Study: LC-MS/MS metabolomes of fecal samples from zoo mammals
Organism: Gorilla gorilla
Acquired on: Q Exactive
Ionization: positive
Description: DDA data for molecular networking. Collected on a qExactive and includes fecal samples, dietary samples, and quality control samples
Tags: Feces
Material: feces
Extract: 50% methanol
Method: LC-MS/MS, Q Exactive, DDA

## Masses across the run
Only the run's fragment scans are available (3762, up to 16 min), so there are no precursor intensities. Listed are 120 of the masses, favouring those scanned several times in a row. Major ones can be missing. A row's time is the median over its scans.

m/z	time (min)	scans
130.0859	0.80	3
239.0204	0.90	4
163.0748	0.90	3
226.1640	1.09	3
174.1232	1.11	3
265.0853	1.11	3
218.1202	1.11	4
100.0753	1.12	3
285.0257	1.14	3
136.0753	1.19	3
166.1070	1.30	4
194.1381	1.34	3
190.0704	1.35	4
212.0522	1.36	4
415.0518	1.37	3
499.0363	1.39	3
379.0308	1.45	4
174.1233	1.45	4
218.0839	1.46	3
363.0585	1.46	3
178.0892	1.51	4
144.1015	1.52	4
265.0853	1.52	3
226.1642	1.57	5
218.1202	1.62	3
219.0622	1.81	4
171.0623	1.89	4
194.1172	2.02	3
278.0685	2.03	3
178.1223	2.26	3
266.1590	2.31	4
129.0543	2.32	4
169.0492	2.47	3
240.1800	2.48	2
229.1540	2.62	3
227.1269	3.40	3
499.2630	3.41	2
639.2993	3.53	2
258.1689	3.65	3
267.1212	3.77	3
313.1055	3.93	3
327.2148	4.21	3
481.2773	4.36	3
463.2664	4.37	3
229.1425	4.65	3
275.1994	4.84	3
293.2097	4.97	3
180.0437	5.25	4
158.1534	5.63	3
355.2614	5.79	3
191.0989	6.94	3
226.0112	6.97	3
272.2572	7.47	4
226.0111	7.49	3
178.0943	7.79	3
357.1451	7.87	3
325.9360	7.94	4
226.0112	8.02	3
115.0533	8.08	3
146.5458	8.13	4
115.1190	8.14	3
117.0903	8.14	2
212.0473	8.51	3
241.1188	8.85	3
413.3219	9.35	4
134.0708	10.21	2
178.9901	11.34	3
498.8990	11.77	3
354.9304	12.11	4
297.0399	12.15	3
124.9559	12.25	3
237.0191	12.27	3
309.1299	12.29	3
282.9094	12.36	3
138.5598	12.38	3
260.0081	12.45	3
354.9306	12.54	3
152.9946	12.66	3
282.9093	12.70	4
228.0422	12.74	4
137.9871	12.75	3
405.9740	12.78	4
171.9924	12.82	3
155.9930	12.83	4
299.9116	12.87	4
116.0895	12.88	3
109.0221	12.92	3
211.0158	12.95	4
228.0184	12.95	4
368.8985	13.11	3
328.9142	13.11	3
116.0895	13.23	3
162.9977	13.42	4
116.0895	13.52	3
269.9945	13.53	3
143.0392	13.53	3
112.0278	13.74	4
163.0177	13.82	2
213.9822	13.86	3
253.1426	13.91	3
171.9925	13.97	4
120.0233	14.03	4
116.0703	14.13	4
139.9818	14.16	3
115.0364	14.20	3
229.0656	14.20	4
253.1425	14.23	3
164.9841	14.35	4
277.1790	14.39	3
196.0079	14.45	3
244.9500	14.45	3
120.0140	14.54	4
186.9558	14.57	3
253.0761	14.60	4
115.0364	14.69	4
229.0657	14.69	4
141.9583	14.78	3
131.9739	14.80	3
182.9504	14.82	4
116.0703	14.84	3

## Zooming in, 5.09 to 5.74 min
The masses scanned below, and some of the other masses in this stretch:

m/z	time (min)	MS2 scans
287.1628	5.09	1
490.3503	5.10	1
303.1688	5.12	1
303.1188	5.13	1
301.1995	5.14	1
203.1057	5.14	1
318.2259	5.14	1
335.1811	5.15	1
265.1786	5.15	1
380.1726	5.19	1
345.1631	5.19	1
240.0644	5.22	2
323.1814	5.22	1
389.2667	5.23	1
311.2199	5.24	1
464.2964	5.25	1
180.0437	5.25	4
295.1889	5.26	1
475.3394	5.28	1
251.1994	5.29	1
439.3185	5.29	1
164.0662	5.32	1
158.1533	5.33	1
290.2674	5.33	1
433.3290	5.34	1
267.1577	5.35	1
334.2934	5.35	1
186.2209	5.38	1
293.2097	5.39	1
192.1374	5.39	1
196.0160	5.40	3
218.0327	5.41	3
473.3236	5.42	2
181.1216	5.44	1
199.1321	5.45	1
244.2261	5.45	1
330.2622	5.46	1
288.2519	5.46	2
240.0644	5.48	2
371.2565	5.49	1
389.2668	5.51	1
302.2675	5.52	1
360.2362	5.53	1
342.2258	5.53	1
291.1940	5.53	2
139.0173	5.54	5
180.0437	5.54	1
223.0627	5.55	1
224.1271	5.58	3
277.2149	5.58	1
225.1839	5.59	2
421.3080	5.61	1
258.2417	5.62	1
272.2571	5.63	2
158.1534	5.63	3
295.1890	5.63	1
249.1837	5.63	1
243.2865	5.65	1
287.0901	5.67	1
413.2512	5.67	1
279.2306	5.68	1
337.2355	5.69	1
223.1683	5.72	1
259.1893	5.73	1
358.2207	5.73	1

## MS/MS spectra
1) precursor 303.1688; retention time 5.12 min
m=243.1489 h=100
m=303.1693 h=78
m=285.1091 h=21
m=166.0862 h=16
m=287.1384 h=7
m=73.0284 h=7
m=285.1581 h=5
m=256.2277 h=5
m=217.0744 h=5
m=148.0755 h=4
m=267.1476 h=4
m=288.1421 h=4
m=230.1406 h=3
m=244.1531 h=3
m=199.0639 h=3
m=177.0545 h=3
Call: [M+H]+ of C17H22N2O3; a weak lead is CCC1=C(C)C(=O)NC1=Cc1[nH]c(C)c(CCC(=O)O)c1C or something close to it. Likely class: Tetrapyrroles and derivatives.
Possible structures for C17H22N2O3 [M+H]+ (probability):
- CCC1=C(C)C(=O)NC1=Cc1[nH]c(C)c(CCC(=O)O)c1C (0.29)
- CCC1=C(CC)C(=Cc2[nH]cc(CCC(=O)O)c2C)NC1=O (0.05)
- CCC1=C(C)C(=O)NC1=Cc1cc(C)c(CCCC(=O)O)[nH]1 (0.04)
- none of these (0.62)
Peak formulas, by exact mass:
- 73.0284 C3H5O2+
- 148.0755 C9H10NO+ (loss of C8H13NO2)
- 166.0862 C9H12NO2+ (loss of C8H11NO)
- 243.1489 C15H19N2O+ (loss of C2H4O2)
- 287.1384 C16H19N2O3+ (loss of CH4)
- 303.1693 precursor

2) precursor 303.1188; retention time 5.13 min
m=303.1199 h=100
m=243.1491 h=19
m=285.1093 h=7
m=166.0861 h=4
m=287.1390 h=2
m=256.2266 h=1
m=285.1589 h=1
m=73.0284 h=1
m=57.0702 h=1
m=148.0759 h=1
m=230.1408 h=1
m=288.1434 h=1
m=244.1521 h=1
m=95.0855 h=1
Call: Tentative composition C15H20NaO5+. This scan alone may not settle the call.

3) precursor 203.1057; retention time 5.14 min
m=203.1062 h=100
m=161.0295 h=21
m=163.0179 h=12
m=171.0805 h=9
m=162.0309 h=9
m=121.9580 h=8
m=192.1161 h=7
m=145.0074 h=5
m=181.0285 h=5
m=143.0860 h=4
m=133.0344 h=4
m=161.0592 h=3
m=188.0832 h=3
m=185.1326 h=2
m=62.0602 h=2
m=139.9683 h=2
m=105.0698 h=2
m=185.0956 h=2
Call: Tentative composition C13H15O2+. May be an in-source fragment.

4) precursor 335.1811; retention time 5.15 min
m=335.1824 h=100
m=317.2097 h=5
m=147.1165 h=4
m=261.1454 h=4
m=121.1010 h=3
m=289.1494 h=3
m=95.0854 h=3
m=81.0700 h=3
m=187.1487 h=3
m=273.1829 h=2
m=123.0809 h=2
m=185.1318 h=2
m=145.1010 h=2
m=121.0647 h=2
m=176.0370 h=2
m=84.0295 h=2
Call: Tentative composition C17H28NaO5+. This ion alone may not settle the call.
Peak formulas, by exact mass:
- 81.0700 C6H9+
- 95.0854 C7H11+
- 121.0647 C8H9O+
- 121.1010 C9H13+
- 123.0809 C8H11O+
- 145.1010 C11H13+
- 147.1165 C11H15+ (loss of C6H13NaO5)
- 185.1318 C14H17+
- 187.1487 C14H19+
- 261.1454 C14H22NaO3+ (loss of C3H6O2)
- 273.1829 C16H26NaO2+ (loss of CH2O3)
- 335.1824 precursor

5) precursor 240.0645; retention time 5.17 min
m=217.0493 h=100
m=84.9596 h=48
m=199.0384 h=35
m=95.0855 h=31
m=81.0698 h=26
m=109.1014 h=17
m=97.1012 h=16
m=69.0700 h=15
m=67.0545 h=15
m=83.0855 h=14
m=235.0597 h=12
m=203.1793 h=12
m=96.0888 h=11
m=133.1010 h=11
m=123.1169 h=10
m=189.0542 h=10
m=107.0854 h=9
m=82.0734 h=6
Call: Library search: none. Formula: undetermined. Low-mass fragments fit 83.0855 C6H11+, 81.0698 C6H9+, 69.0700 C5H9+, 67.0545 C5H7+.

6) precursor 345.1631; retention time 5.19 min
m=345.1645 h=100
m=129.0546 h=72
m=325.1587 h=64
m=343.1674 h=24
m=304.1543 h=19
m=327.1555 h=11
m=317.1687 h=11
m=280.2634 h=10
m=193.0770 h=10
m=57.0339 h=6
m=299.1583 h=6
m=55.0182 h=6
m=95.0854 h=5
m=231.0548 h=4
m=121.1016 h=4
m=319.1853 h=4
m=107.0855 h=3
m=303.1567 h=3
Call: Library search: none. Formula: undetermined. Neutral losses: HF to 325.1587, CO to 317.1687. Low-mass fragments fit 129.0546 C6H9O3+, 121.1016 C9H13+, 95.0854 C7H11+, 57.0339 C3H5O+, 55.0182 C3H3O+.

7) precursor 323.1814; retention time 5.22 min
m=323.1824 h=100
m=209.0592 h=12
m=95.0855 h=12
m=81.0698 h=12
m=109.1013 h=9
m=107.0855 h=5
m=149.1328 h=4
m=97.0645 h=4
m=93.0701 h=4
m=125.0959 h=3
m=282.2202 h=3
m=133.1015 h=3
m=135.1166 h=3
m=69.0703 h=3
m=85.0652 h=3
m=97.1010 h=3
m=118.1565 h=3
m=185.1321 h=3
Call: Likely formula C16H28O5 ([M+Na]+, ion C16H28NaO5+). This ion alone may not settle the call.
Peak formulas, by exact mass:
- 69.0703 C5H9+
- 81.0698 C6H9+
- 85.0652 C5H9O+
- 93.0701 C7H9+
- 95.0855 C7H11+
- 97.0645 C6H9O+
- 97.1010 C7H13+
- 107.0855 C8H11+
- 109.1013 C8H13+
- 125.0959 C8H13O+ (loss of C8H15NaO4)
- 133.1015 C10H13+
- 135.1166 C10H15+ (loss of C6H13NaO5)
- 149.1328 C11H17+ (loss of C5H11NaO5)
- 185.1321 C14H17+
- 323.1824 precursor

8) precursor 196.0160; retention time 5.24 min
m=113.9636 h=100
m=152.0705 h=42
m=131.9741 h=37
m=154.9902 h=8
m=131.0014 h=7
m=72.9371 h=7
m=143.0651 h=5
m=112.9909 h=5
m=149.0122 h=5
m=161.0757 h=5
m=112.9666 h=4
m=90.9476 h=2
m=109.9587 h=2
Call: Probably not a sample metabolite as such: iron adduct ion, FeC6H10N3O+.

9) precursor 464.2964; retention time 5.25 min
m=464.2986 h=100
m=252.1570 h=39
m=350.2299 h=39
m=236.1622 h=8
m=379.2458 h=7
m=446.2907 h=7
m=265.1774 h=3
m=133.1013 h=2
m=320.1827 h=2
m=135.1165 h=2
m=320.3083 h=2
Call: Tentative composition C24H43NNaO6+.
Peak formulas, by exact mass:
- 133.1013 C10H13+
- 135.1165 C10H15+
- 236.1622 C12H23NNaO2+
- 252.1570 C12H23NNaO3+
- 265.1774 C14H26NaO3+ (loss of C10H17NO3)
- 320.1827 C16H27NNaO4+ (loss of C8H16O2)
- 350.2299 C18H33NNaO4+ (loss of C6H10O2)
- 379.2458 C20H36NaO5+ (loss of C4H7NO)
- 464.2986 precursor

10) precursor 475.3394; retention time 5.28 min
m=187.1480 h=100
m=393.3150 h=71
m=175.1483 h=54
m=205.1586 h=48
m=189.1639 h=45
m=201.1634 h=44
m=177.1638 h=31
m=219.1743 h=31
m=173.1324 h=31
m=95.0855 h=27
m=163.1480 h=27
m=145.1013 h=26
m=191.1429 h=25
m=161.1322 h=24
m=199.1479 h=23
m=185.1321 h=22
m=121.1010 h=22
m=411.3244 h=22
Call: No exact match. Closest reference: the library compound, CC1CCC2(C(=O)O)CCC3(C)C(=CCC4C5(C)C(O)C(O)C(O)C(C)(C)C5CCC43C)C2C1(C)O ([M+H]+ 505.3524), shifted by -30.0106 (-CH2O). (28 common, 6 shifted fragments) Formula C29H46O5, [M+H]+. The formula is firmer than the structure.
Peak formulas, by exact mass:
- 95.0855 C7H11+
- 121.1010 C9H13+
- 145.1013 C11H13+
- 161.1322 C12H17+
- 163.1480 C12H19+
- 173.1324 C13H17+
- 175.1483 C13H19+
- 185.1321 C14H17+
- 187.1480 C14H19+
- 189.1639 C14H21+
- 191.1429 C13H19O+
- 199.1479 C15H19+
- 201.1634 C15H21+
- 205.1586 C14H21O+
- 219.1743 C15H23O+
- 393.3150 C28H41O+
- 411.3244 C28H43O2+ (loss of CH2O2 + H2O)

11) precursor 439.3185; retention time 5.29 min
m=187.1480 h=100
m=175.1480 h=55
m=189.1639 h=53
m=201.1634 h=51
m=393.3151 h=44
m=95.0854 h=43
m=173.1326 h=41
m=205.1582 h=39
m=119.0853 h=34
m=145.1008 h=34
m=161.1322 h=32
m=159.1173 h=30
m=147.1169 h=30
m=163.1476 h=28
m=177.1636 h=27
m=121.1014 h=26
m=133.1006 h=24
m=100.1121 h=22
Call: Appears at about the same time as scan 10, and together they fit one molecule, C29H46O5, as [M+H]+ there and [M+H-2H2O]+ here. So this ion is probably C29H43O3+.
Peak formulas, by exact mass:
- 95.0854 C7H11+
- 119.0853 C9H11+
- 121.1014 C9H13+
- 133.1006 C10H13+
- 145.1008 C11H13+
- 147.1169 C11H15+
- 159.1173 C12H15+
- 161.1322 C12H17+
- 163.1476 C12H19+
- 173.1326 C13H17+
- 175.1480 C13H19+
- 177.1636 C13H21+
- 187.1480 C14H19+
- 189.1639 C14H21+
- 201.1634 C15H21+
- 205.1582 C14H21O+
- 393.3151 C28H41O+ (loss of CH2O2)

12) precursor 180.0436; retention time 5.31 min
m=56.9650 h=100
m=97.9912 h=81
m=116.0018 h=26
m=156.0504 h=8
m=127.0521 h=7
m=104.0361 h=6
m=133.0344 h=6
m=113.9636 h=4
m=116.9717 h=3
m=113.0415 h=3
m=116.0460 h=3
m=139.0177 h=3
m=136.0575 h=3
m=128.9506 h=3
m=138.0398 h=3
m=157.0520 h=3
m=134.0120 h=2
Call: Probably not a sample metabolite as such: calcium adduct ion, CaC6H10N3O+.

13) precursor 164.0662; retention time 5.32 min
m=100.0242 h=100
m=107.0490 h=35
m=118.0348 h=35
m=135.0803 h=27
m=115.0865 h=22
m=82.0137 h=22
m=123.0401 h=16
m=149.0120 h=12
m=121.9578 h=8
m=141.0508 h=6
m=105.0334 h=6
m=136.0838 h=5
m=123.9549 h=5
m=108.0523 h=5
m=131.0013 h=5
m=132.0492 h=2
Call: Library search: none. Formula: undetermined.

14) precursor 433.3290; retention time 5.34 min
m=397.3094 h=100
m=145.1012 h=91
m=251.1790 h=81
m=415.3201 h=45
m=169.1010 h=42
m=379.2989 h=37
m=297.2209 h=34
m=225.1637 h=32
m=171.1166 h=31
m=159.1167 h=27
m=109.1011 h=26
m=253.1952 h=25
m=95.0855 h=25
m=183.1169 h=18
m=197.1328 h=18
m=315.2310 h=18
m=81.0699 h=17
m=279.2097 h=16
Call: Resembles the [M+H-H2O]+ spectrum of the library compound (CC(CO)C(O)CCC(C)C1CCC2C3C(O)CC4CC(O)CCC4(C)C3CC(O)C12C, m/z 435.3469); the precursor differs by -H2. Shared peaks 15, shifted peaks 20. That gives C27H45O4+. The link is tentative.
Peak formulas, by exact mass:
- 109.1011 C8H13+
- 145.1012 C11H13+
- 159.1167 C12H15+
- 169.1010 C13H13+
- 171.1166 C13H15+
- 183.1169 C14H15+
- 197.1328 C15H17+
- 225.1637 C17H21+
- 379.2989 C27H39O+ (loss of 3 H2O)
- 397.3094 C27H41O2+ (loss of 2 H2O)

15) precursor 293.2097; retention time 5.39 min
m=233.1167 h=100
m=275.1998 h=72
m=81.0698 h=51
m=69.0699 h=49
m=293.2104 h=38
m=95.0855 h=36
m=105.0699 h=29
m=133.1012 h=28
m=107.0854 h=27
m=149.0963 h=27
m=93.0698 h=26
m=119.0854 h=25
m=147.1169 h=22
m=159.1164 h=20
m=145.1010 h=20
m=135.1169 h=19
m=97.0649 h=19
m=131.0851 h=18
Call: Likely formula C18H28O3 ([M+H]+, ion C18H29O3+). Likely class: Fatty Acyls.
Peak formulas, by exact mass:
- 69.0699 C5H9+
- 81.0698 C6H9+
- 93.0698 C7H9+
- 95.0855 C7H11+ (loss of C11H18O3)
- 97.0649 C6H9O+ (loss of C12H20O2)
- 105.0699 C8H9+ (loss of C10H20O3)
- 107.0854 C8H11+ (loss of C10H18O3)
- 119.0854 C9H11+ (loss of C9H18O3)
- 131.0851 C10H11+ (loss of C8H18O3)
- 133.1012 C10H13+ (loss of C8H16O3)
- 135.1169 C10H15+ (loss of C8H14O3)
- 145.1010 C11H13+ (loss of C7H16O3)
- 147.1169 C11H15+ (loss of C7H14O3)
- 149.0963 C10H13O+ (loss of C8H16O2)
- 159.1164 C12H15+ (loss of C6H14O3)
- 275.1998 C18H27O2+ (loss of H2O)
- 293.2104 precursor

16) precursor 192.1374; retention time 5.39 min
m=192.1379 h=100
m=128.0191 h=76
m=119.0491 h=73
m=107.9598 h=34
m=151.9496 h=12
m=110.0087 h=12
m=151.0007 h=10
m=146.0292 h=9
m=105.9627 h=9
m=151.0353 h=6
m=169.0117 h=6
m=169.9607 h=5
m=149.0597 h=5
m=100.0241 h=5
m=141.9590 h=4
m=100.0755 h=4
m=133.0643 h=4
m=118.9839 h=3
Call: Ion formula C12H18NO+; adduct and structure open.

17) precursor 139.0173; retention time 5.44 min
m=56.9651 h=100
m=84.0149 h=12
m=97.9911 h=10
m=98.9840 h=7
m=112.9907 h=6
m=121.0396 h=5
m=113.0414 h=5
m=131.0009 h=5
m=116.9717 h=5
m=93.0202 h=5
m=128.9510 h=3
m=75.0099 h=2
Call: Probably not a sample metabolite as such: calcium adduct ion, CaC4H7N2O+.

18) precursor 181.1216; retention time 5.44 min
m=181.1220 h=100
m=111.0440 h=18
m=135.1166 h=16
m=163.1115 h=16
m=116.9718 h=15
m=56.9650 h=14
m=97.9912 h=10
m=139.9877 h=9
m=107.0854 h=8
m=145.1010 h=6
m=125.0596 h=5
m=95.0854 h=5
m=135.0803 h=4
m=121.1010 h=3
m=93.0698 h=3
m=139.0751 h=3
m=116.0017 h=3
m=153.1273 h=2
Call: Likely formula C11H16O2 ([M+H]+, ion C11H17O2+).
Peak formulas, by exact mass:
- 93.0698 C7H9+ (loss of C4H8O2)
- 95.0854 C7H11+ (loss of C4H6O2)
- 107.0854 C8H11+ (loss of C3H6O2)
- 111.0440 C6H7O2+ (loss of C5H10)
- 121.1010 C9H13+ (loss of C2H4O2)
- 125.0596 C7H9O2+ (loss of C4H8)
- 135.0803 C9H11O+ (loss of C2H6O)
- 135.1166 C10H15+ (loss of CH2O2)
- 139.0751 C8H11O2+ (loss of C3H6)
- 145.1010 C11H13+ (loss of 2 H2O)
- 153.1273 C10H17O+ (loss of CO)
- 163.1115 C11H15O+ (loss of H2O)
- 181.1220 precursor

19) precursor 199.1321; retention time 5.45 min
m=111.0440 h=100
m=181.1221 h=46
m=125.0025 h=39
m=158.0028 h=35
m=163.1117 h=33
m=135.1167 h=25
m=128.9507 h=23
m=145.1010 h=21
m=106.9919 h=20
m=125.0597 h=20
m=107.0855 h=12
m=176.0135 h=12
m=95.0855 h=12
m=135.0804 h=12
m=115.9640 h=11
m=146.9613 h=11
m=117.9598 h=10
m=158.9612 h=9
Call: Likely formula C11H18O3 ([M+H]+, ion C11H19O3+).
Peak formulas, by exact mass:
- 95.0855 C7H11+ (loss of C4H8O3)
- 107.0855 C8H11+ (loss of C3H8O3)
- 111.0440 C6H7O2+ (loss of C5H12O)
- 125.0597 C7H9O2+ (loss of C4H10O)
- 135.0804 C9H11O+
- 135.1167 C10H15+ (loss of CH2O2 + H2O)
- 145.1010 C11H13+ (loss of 3 H2O)
- 163.1117 C11H15O+ (loss of 2 H2O)
- 181.1221 C11H17O2+ (loss of H2O)

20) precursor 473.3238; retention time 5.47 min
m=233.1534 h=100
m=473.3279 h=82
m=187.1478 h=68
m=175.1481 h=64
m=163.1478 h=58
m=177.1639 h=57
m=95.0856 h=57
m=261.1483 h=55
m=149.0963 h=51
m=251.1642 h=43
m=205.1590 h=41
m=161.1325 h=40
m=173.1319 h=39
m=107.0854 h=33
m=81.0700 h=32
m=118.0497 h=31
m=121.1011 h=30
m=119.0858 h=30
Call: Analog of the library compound (C=C(C)C1CCC2(C(=O)O)CCC3(C)C(CCC4C5(C)CCC(=O)C(C)(C)C5C(O)CC43C)C12); mass difference +1.9793, +O -CH2. 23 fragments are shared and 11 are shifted. Formula C29H44O5, [M+H]+. The scaffold is a hypothesis.
Peak formulas, by exact mass:
- 81.0700 C6H9+
- 95.0856 C7H11+
- 107.0854 C8H11+
- 119.0858 C9H11+
- 121.1011 C9H13+
- 149.0963 C10H13O+
- 161.1325 C12H17+
- 163.1478 C12H19+
- 173.1319 C13H17+
- 175.1481 C13H19+
- 177.1639 C13H21+
- 187.1478 C14H19+
- 205.1590 C14H21O+
- 233.1534 C15H21O2+
- 473.3279 precursor

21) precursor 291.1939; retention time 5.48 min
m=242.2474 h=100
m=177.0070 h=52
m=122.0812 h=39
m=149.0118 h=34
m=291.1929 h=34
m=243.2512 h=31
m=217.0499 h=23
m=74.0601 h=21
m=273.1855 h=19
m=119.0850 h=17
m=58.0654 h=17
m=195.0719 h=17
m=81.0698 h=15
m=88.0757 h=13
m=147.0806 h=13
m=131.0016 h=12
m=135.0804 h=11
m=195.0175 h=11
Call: Tentative composition C18H27O3+.

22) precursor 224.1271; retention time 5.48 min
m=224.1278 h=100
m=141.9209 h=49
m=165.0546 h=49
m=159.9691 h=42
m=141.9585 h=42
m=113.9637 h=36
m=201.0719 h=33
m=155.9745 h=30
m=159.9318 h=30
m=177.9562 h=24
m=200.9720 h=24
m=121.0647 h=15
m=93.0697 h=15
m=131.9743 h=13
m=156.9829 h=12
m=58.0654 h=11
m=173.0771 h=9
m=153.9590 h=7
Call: Tentative composition C12H18NO3+. This spectrum alone may not be enough to confirm it. Some main peaks are unassigned, so the spectrum may be mixed.

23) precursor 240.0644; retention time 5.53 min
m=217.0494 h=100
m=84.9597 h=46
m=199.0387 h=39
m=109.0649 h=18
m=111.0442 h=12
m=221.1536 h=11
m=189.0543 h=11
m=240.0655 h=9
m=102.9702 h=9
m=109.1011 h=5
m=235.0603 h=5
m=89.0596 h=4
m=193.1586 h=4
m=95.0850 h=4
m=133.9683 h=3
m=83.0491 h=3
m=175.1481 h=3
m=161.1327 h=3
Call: Probably not a sample metabolite as such: calcium adduct ion, CaC8H14N3O3+.

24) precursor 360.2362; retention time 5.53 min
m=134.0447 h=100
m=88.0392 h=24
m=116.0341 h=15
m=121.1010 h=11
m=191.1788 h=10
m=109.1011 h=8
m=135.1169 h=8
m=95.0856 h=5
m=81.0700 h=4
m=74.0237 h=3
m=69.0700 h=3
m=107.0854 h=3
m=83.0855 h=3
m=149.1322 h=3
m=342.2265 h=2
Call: Likely formula C18H33NO6 ([M+H]+, ion C18H34NO6+). Likely class: Carboxylic acids and derivatives.
Possible structures for C18H33NO6 [M+H]+ (probability):
- CCCCCC(O)CCCCCCCC(=O)NC(CC(=O)O)C(=O)O (in silico) (0.05)
- 3-hydroxytetradecanoyl aspartic acid, CCCCCCCCCCCC(O)CC(=O)NC(CC(=O)O)C(=O)O (in silico) (0.03)
- none of these (0.92)
Peak formulas, by exact mass:
- 88.0392 C3H6NO2+
- 95.0856 C7H11+
- 109.1011 C8H13+
- 116.0341 C4H6NO3+
- 121.1010 C9H13+
- 134.0447 C4H8NO4+
- 135.1169 C10H15+
- 191.1788 C14H23+ (loss of C4H11NO6)

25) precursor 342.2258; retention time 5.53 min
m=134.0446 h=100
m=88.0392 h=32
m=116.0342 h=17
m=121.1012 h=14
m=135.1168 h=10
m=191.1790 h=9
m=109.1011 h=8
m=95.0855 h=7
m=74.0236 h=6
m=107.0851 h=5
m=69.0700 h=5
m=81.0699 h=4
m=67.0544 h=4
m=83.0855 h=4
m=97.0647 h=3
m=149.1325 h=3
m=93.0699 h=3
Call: Appears at about the same time as scan 24, and together they fit one molecule, C18H33NO6, as [M+H]+ there and [M+H-H2O]+ here. So this ion is probably C18H32NO5+.
Peak formulas, by exact mass:
- 69.0700 C5H9+
- 74.0236 C2H4NO2+
- 81.0699 C6H9+
- 88.0392 C3H6NO2+
- 95.0855 C7H11+
- 107.0851 C8H11+
- 109.1011 C8H13+
- 116.0342 C4H6NO3+
- 121.1012 C9H13+
- 134.0446 C4H8NO4+
- 135.1168 C10H15+
- 191.1790 C14H23+ (loss of C4H9NO5)

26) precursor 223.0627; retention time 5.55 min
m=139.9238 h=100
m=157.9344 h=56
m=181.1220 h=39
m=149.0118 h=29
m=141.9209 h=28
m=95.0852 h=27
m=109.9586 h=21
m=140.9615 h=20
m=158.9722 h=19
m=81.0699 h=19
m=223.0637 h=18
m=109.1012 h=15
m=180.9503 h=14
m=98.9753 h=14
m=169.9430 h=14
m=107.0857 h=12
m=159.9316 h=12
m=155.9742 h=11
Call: Likely inorganic or metal-containing ion. This scan alone may not settle the call.

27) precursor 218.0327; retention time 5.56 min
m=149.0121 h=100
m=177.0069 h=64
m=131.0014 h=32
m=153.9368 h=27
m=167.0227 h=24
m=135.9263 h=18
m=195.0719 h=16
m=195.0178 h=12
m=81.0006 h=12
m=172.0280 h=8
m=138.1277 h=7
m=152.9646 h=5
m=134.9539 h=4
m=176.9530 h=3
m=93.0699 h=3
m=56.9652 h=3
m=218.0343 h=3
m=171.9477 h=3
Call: Likely metal adduct ion.

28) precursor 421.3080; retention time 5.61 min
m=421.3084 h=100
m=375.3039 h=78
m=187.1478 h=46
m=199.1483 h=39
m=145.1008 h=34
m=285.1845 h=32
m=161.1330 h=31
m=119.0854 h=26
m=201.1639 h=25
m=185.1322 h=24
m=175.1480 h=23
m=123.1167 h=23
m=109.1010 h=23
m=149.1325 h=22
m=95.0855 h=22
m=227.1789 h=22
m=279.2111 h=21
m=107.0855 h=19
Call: Ion formula C29H41O2+; adduct and structure open.
Peak formulas, by exact mass:
- 95.0855 C7H11+
- 107.0855 C8H11+
- 109.1010 C8H13+
- 119.0854 C9H11+
- 123.1167 C9H15+
- 145.1008 C11H13+
- 149.1325 C11H17+
- 161.1330 C12H17+
- 175.1480 C13H19+
- 185.1322 C14H17+
- 187.1478 C14H19+
- 199.1483 C15H19+
- 201.1639 C15H21+
- 227.1789 C17H23+ (loss of C12H18O2)
- 279.2111 C21H27+ (loss of C8H14O2)
- 285.1845 C19H25O2+ (loss of C10H16)
- 375.3039 C28H39+ (loss of CH2O2)
- 421.3084 precursor

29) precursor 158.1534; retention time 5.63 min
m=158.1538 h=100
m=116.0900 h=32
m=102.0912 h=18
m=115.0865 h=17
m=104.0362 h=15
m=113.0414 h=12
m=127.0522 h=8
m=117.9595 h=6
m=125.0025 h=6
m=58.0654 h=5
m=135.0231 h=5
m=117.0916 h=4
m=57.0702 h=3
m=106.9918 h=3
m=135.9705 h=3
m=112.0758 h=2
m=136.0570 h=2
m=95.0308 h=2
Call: Tentative composition C9H20NO+.

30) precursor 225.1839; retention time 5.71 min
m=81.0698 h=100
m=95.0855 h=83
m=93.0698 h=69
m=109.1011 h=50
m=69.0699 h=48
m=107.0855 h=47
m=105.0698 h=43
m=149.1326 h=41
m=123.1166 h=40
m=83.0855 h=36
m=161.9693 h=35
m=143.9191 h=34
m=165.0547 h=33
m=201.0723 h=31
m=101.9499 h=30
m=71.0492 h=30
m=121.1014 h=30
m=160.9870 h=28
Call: Ion formula C14H25O2+; adduct and structure open.
Peak formulas, by exact mass:
- 69.0699 C5H9+ (loss of C9H16O2)
- 71.0492 C4H7O+ (loss of C10H18O)
- 81.0698 C6H9+ (loss of C8H16O2)
- 83.0855 C6H11+ (loss of C8H14O2)
- 93.0698 C7H9+ (loss of C7H16O2)
- 95.0855 C7H11+ (loss of C7H14O2)
- 105.0698 C8H9+
- 107.0855 C8H11+ (loss of C6H14O2)
- 109.1011 C8H13+ (loss of C6H12O2)
- 121.1014 C9H13+ (loss of C5H12O2)
- 123.1166 C9H15+ (loss of C5H10O2)
- 149.1326 C11H17+ (loss of C3H8O2)

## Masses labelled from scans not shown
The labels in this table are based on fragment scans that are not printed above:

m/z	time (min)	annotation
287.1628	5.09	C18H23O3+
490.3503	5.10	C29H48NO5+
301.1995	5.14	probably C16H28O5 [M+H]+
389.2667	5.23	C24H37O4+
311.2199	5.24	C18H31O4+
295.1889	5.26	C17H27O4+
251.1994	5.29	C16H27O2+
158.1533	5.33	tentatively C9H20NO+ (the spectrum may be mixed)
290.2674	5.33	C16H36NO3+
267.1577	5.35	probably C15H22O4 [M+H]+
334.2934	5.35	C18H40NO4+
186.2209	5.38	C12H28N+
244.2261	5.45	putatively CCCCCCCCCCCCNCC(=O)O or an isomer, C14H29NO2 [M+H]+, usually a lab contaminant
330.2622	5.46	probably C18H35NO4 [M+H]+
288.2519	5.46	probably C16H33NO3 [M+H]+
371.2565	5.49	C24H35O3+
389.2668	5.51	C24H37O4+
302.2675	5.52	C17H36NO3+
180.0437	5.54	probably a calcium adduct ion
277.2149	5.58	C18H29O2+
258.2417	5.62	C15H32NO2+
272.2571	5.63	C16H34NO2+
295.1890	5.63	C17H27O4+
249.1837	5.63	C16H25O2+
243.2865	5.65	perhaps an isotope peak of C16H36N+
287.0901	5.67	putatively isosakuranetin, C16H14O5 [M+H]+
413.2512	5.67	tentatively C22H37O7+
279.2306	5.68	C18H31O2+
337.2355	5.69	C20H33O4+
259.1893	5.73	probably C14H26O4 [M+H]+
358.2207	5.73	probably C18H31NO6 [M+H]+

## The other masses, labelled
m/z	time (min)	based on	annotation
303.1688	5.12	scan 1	tentatively CCC1=C(C)C(=O)NC1=Cc1[nH]c(C)c(CCC(=O)O)c1C or an isomer, C17H22N2O3 [M+H]+
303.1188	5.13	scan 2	tentatively C15H20NaO5+
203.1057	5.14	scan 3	tentatively C13H15O2+
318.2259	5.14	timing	probably [M+NH4]+ of the molecule that gives 323.1814 (C16H28O5)
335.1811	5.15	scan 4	tentatively C17H28NaO5+
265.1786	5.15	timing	probably [M+H-2H2O]+ of the molecule that gives 301.1995 (C16H28O5)
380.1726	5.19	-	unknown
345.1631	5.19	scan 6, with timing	probably [M+2Na-H]+ of the molecule that gives 323.1814 (C16H28O5)
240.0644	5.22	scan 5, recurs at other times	unknown (perhaps background, or a peak's tail)
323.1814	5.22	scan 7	probably C16H28O5 [M+Na]+
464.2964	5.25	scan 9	tentatively C24H43NNaO6+
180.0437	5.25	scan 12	probably a calcium adduct ion
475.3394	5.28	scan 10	probably C29H46O5 [M+H]+
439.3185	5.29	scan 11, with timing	probably [M+H-2H2O]+ of the molecule that gives 475.3394 (C29H46O5)
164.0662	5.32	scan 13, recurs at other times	unknown (perhaps background, or a peak's tail)
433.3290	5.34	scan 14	C27H45O4+
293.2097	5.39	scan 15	probably C18H28O3 [M+H]+
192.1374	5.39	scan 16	probably C12H18NO+
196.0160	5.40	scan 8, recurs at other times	probably an iron adduct ion (perhaps background, or a peak's tail)
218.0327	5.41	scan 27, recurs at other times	probably a metal adduct ion (perhaps background, or a peak's tail)
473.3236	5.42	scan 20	probably C29H44O5 [M+H]+
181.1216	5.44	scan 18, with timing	probably [M+H-H2O]+ of the molecule that gives 199.1321 (C11H18O3)
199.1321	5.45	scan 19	probably C11H18O3 [M+H]+
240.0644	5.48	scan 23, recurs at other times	probably a calcium adduct ion (perhaps background, or a peak's tail)
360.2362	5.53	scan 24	probably C18H33NO6 [M+H]+
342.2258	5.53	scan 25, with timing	probably [M+H-H2O]+ of the molecule that gives 360.2362 (C18H33NO6)
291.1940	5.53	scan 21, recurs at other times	tentatively C18H27O3+ (perhaps background, or a peak's tail)
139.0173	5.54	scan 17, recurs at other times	probably a calcium adduct ion (perhaps background, or a peak's tail)
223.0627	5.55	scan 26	probably an inorganic or metal-containing ion
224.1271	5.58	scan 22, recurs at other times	tentatively C12H18NO3+ (the spectrum may be mixed) (perhaps background, or a peak's tail)
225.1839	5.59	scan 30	C14H25O2+
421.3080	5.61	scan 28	C29H41O2+
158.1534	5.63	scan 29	tentatively C9H20NO+
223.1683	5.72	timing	probably [M+H-2H2O]+ of the molecule that gives 259.1893 (C14H26O4)

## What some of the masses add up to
- At 5.14 min, 2 masses probably come from one molecule, C16H28O5: 301.1995 [M+H]+ and 265.1786 [M+H-2H2O]+.
- At 5.22 min, 3 masses probably come from one molecule, C16H28O5: 323.1814 [M+Na]+, 318.2259 [M+NH4]+ and 345.1631 [M+2Na-H]+.
- At 5.28 min, 2 masses probably come from one molecule, C29H46O5: 475.3394 [M+H]+ and 439.3185 [M+H-2H2O]+.
- At 5.45 min, 2 masses probably come from one molecule, C11H18O3: 199.1321 [M+H]+ and 181.1216 [M+H-H2O]+.
- At 5.53 min, 2 masses probably come from one molecule, C18H33NO6: 360.2362 [M+H]+ and 342.2258 [M+H-H2O]+.
- At 5.73 min, 2 masses probably come from one molecule, C14H26O4: 259.1893 [M+H]+ and 223.1683 [M+H-2H2O]+.